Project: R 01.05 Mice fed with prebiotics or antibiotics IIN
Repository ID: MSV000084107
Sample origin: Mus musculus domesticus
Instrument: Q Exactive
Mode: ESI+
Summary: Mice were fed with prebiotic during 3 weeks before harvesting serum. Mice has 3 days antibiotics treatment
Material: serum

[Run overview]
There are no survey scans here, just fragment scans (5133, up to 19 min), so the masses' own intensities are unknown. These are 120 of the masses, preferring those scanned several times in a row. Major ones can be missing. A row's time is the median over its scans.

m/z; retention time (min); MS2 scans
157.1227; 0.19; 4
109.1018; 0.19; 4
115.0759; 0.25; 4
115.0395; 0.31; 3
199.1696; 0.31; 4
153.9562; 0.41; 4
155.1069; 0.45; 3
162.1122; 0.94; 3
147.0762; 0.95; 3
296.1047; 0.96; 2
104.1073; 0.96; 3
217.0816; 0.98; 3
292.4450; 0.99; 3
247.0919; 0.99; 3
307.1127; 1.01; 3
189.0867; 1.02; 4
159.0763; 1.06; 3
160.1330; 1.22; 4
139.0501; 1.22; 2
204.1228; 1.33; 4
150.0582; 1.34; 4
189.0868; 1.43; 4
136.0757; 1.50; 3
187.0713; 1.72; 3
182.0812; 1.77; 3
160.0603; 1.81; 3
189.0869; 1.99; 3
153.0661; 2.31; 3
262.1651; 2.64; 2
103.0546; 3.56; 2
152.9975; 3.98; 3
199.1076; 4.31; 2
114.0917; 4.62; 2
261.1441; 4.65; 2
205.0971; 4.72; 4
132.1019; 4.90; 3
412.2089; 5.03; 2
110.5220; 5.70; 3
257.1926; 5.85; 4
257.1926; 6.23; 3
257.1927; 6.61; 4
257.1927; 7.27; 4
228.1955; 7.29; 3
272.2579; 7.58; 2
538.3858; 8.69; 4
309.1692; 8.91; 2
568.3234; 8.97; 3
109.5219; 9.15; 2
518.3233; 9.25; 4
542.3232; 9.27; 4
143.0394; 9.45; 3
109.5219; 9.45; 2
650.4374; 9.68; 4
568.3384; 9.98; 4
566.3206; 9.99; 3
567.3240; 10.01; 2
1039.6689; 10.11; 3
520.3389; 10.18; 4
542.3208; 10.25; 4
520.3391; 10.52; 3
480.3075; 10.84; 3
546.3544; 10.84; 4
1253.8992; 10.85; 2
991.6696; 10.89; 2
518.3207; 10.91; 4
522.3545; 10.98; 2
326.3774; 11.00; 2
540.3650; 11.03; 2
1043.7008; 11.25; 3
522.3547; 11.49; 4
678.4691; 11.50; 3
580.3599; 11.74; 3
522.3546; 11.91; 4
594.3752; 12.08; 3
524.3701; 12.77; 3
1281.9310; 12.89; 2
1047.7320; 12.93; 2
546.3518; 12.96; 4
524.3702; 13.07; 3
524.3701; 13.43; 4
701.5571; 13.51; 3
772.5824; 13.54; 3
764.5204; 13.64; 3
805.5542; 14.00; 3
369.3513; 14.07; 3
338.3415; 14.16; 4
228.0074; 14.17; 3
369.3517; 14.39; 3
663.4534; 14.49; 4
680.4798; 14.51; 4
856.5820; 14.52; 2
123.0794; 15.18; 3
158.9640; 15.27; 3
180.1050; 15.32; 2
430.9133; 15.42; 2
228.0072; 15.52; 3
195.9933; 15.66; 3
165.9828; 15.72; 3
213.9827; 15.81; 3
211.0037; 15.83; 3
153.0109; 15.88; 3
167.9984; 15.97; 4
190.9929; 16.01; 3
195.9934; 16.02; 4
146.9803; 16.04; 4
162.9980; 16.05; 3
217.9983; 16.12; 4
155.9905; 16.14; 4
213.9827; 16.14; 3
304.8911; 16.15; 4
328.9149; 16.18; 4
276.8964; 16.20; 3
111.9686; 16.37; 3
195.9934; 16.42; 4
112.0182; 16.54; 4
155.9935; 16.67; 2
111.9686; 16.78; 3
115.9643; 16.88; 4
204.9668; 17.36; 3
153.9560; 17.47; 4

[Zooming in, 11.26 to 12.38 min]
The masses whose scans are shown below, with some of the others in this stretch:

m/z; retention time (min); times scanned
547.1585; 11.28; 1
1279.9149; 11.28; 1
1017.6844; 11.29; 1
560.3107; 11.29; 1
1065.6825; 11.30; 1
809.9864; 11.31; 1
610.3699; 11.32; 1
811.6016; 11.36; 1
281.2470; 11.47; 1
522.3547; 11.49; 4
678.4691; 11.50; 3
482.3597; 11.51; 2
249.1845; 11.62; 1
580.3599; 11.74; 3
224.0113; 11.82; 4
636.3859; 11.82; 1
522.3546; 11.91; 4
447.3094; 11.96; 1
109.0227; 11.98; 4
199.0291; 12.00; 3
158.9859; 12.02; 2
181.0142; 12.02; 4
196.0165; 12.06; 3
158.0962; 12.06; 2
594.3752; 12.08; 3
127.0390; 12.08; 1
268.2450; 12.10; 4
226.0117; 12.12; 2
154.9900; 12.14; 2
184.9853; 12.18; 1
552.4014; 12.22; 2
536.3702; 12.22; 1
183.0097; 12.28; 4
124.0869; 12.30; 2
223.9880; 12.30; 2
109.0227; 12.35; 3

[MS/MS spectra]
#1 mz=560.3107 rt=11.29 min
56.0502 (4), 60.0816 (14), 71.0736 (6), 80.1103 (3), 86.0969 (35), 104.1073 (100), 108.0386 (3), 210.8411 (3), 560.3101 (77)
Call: Probably LPC 18:1, C26H52NO7P, as [M+K]+.
Peak assignments:
m/z 560.3101 C26H52KNO7P+ precursor
m/z 104.1073 C5H14NO+
m/z 86.0969 C5H12N+
m/z 60.0816 C3H10N+
m/z 56.0502 C3H6N+

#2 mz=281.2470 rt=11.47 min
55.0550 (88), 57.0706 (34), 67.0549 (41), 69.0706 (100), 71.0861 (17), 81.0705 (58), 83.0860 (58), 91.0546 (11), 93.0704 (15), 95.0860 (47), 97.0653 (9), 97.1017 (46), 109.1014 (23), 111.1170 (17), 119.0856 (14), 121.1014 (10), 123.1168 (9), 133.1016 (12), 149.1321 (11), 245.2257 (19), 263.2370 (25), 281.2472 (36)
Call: The ion is C18H33O2+. Likely class: Fatty Acyls.
Peak assignments:
m/z 281.2472 C18H33O2+ precursor
m/z 263.2370 C18H31O+
m/z 149.1321 C11H17+
m/z 133.1016 C10H13+
m/z 123.1168 C9H15+
m/z 121.1014 C9H13+
m/z 119.0856 C9H11+
m/z 111.1170 C8H15+
m/z 109.1014 C8H13+
m/z 97.1017 C7H13+
m/z 97.0653 C6H9O+
m/z 95.0860 C7H11+
m/z 93.0704 C7H9+
m/z 91.0546 C7H7+
m/z 83.0860 C6H11+
m/z 81.0705 C6H9+
m/z 71.0861 C5H11+
m/z 69.0706 C5H9+
m/z 67.0549 C5H7+
m/z 57.0706 C4H9+
m/z 55.0550 C4H7+

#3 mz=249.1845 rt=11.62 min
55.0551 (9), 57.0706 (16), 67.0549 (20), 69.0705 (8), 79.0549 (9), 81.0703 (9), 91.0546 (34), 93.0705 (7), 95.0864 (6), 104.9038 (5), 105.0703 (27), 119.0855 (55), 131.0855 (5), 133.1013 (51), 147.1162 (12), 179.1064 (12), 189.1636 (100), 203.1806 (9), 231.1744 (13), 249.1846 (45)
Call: The ion is C16H25O2+.
Peak assignments:
m/z 249.1846 C16H25O2+ precursor
m/z 231.1744 C16H23O+
m/z 203.1806 C15H23+
m/z 189.1636 C14H21+
m/z 179.1064 C11H15O2+
m/z 133.1013 C10H13+
m/z 131.0855 C10H11+
m/z 119.0855 C9H11+
m/z 105.0703 C8H9+
m/z 95.0864 C7H11+
m/z 93.0705 C7H9+
m/z 91.0546 C7H7+
m/z 81.0703 C6H9+
m/z 79.0549 C6H7+
m/z 69.0705 C5H9+
m/z 67.0549 C5H7+
m/z 57.0706 C4H9+
m/z 55.0551 C4H7+

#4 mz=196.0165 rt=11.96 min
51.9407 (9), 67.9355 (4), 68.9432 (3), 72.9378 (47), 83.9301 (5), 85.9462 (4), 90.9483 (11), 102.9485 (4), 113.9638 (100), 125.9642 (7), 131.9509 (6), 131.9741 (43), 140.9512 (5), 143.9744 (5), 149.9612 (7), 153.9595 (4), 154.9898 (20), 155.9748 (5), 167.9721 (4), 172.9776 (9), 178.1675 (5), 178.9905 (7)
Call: Likely inorganic or metal-containing ion.

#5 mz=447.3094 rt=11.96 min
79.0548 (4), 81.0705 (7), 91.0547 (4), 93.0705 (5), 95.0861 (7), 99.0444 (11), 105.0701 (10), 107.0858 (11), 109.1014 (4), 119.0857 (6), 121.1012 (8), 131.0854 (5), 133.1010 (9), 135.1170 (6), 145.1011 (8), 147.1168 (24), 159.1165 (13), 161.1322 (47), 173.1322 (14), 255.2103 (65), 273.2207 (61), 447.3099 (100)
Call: C27H43O5+; most likely C27H42O5 as [M+H]+. No structure assigned.
Structure candidates for C27H42O5 [M+H]+, most likely first:
CC1COC2(OC3CC4C5CCC6CC(O)CCC6(C)C5CCC4(C)C3C2C)C(O)C1=O (0.21)
CC1C2C(CC3C4CCC5CC(O)CCC5(C)C4CCC32C)OC12CCC(C(=O)O)CO2 (in silico) (0.09)
other (0.70)
Peak assignments:
m/z 447.3099 C27H43O5+ precursor
m/z 255.2103 C19H27+
m/z 173.1322 C13H17+
m/z 161.1322 C12H17+
m/z 159.1165 C12H15+
m/z 147.1168 C11H15+
m/z 145.1011 C11H13+
m/z 135.1170 C10H15+
m/z 133.1010 C10H13+
m/z 131.0854 C10H11+
m/z 121.1012 C9H13+
m/z 119.0857 C9H11+
m/z 109.1014 C8H13+
m/z 107.0858 C8H11+
m/z 105.0701 C8H9+
m/z 99.0444 C5H7O2+
m/z 95.0861 C7H11+
m/z 93.0705 C7H9+
m/z 91.0547 C7H7+
m/z 81.0705 C6H9+
m/z 79.0548 C6H7+

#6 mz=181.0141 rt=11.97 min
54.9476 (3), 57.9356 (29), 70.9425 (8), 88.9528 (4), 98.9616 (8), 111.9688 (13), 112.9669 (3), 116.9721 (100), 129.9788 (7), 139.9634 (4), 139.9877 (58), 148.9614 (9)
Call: Likely inorganic or metal-containing ion.

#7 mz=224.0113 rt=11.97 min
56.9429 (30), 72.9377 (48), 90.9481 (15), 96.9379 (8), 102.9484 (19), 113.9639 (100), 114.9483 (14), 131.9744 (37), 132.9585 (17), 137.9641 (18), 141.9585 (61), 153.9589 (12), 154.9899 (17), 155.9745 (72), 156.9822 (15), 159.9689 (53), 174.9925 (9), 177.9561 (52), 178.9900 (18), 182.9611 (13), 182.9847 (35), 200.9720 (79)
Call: Likely inorganic or metal-containing ion.

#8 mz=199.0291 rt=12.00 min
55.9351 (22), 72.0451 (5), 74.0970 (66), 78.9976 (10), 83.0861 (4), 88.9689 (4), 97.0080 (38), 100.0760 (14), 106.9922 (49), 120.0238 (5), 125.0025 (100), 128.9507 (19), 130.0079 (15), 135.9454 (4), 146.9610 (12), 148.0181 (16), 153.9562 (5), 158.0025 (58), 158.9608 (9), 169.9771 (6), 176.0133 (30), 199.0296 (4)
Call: Unknown.

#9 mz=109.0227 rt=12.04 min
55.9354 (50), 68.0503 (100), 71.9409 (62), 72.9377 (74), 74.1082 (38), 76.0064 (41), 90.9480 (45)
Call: Likely inorganic or metal-containing ion.

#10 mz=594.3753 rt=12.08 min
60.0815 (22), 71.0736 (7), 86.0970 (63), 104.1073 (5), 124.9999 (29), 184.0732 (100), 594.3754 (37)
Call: Probably PC 21:1;O, C29H57NO9P, as [M]+.
Peak assignments:
m/z 594.3754 C29H57NO9P+ precursor
m/z 184.0732 C5H15NO4P+
m/z 124.9999 C2H6O4P+
m/z 104.1073 C5H14NO+
m/z 86.0970 C5H12N+
m/z 60.0815 C3H10N+

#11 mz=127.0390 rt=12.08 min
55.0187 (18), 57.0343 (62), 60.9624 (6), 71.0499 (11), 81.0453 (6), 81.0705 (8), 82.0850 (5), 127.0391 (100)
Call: Ion formula probably C6H7O3+.
Peak assignments:
m/z 127.0391 C6H7O3+ precursor
m/z 71.0499 C4H7O+
m/z 57.0343 C3H5O+
m/z 55.0187 C3H3O+

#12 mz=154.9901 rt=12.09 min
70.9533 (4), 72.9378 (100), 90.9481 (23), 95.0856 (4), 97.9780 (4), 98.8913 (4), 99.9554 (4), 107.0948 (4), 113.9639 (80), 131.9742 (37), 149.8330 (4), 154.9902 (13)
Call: Likely inorganic or metal-containing ion.

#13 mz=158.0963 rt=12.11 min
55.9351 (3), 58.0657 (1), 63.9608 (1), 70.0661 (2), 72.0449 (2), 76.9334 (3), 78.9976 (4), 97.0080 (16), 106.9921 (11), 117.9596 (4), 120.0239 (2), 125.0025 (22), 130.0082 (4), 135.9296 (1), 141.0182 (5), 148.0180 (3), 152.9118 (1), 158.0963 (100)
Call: Small ions: 58.0657 C3H8N+.

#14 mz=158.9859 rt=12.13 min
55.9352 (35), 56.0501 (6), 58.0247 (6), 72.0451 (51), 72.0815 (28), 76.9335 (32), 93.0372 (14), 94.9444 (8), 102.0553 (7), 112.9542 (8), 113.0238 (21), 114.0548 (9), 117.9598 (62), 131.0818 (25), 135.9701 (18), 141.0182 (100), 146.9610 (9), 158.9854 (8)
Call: Unassigned.

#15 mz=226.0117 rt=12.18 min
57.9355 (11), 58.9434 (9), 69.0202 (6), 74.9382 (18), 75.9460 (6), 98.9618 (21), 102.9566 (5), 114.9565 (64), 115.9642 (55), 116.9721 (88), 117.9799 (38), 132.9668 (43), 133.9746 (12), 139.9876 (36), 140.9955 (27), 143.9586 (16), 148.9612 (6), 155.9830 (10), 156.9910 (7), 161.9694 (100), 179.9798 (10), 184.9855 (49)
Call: Likely inorganic or metal-containing ion.

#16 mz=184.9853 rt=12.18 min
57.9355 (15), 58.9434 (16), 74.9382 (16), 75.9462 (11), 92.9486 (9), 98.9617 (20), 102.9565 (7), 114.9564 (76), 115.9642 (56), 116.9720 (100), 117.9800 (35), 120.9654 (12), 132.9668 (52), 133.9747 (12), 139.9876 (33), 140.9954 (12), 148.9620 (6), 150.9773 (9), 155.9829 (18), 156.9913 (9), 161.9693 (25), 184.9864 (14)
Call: Likely inorganic or metal-containing ion.

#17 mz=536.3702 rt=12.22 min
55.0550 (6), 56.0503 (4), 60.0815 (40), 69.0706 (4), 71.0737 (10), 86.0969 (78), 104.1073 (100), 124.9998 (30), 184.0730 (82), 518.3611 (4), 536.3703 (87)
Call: lysophosphatidylcholine; LPC 19:1; C27H54NO7P; [M+H]+. The chain is known only by its carbons and double bonds.
Peak assignments:
m/z 536.3703 C27H55NO7P+ precursor
m/z 184.0730 C5H15NO4P+
m/z 124.9998 C2H6O4P+
m/z 104.1073 C5H14NO+
m/z 86.0969 C5H12N+
m/z 60.0815 C3H10N+
m/z 55.0550 C4H7+

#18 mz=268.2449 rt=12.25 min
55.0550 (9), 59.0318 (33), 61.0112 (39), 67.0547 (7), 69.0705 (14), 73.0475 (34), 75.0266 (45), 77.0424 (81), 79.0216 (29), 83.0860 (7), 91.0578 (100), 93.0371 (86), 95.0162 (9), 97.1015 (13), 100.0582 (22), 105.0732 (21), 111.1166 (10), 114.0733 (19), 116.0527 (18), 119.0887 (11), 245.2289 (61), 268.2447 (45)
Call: Small ions: 67.0547 C5H7+, 55.0550 C4H7+.

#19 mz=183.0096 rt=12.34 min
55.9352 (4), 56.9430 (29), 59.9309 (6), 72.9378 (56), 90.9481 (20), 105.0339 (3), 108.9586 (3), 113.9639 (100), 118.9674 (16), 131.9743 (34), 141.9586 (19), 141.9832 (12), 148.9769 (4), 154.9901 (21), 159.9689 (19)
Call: Likely inorganic or metal-containing ion.

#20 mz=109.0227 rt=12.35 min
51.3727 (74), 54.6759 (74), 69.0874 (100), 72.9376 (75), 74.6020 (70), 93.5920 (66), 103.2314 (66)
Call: Likely inorganic or metal-containing ion. A better scan would help confirm this.

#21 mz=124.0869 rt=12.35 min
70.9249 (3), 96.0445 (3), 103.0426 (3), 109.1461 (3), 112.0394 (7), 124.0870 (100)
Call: Ion formula probably C6H10N3+.

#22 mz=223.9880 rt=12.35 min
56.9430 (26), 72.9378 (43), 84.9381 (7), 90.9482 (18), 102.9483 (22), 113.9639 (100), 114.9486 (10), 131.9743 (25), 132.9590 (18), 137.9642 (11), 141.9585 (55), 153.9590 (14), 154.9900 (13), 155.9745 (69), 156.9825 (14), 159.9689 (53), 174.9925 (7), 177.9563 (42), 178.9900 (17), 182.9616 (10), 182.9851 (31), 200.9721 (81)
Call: Likely inorganic or metal-containing ion.

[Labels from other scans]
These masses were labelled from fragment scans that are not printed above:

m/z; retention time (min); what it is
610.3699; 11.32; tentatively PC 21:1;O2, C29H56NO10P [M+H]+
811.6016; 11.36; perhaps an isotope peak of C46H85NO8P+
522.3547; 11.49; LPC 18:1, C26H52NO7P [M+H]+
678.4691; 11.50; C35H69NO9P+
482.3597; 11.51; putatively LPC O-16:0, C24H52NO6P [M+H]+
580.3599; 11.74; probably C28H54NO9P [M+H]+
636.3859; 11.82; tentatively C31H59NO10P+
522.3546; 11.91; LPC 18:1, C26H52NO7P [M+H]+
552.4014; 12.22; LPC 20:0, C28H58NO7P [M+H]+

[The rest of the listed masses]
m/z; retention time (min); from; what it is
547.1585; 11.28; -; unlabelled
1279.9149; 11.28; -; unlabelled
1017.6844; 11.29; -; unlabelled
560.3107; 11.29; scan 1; likely LPC 18:1, C26H52NO7P [M+K]+
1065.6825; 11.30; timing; probably [2M+Na]+ of the molecule that gives 560.3107 (likely LPC 18:1)
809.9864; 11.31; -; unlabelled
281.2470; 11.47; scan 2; C18H33O2+
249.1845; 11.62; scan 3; C16H25O2+
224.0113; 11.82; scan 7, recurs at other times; probably an inorganic or metal-containing ion (perhaps background, or a peak's tail)
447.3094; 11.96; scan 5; probably C27H42O5 [M+H]+
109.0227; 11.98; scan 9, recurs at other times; probably an inorganic or metal-containing ion (perhaps background, or a peak's tail)
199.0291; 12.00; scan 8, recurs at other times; unlabelled (perhaps background, or a peak's tail)
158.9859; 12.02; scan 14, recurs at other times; unlabelled (perhaps background, or a peak's tail)
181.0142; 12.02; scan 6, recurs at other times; probably an inorganic or metal-containing ion (perhaps background, or a peak's tail)
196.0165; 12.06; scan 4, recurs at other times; probably an inorganic or metal-containing ion (perhaps background, or a peak's tail)
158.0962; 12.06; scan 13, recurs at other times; unlabelled (perhaps background, or a peak's tail)
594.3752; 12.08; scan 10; likely PC 21:1;O, C29H57NO9P [M]+
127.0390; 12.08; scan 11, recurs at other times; tentatively C6H7O3+ (perhaps background, or a peak's tail)
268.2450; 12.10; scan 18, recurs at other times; unlabelled (perhaps background, or a peak's tail)
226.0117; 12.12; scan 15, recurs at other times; probably an inorganic or metal-containing ion (perhaps background, or a peak's tail)
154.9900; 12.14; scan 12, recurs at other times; probably an inorganic or metal-containing ion (perhaps background, or a peak's tail)
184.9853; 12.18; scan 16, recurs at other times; probably an inorganic or metal-containing ion (perhaps background, or a peak's tail)
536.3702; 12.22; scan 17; LPC 19:1, C27H54NO7P [M+H]+
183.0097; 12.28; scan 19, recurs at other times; probably an inorganic or metal-containing ion (perhaps background, or a peak's tail)
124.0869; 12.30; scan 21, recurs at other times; tentatively C6H10N3+ (perhaps background, or a peak's tail)
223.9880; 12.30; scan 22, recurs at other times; probably an inorganic or metal-containing ion (perhaps background, or a peak's tail)
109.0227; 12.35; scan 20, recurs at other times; probably an inorganic or metal-containing ion (perhaps background, or a peak's tail)

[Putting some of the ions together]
- At 11.29 min, 2 masses probably come from one molecule, likely LPC 18:1 (C26H52NO7P): 560.3107 [M+K]+ and 1065.6825 [2M+Na]+.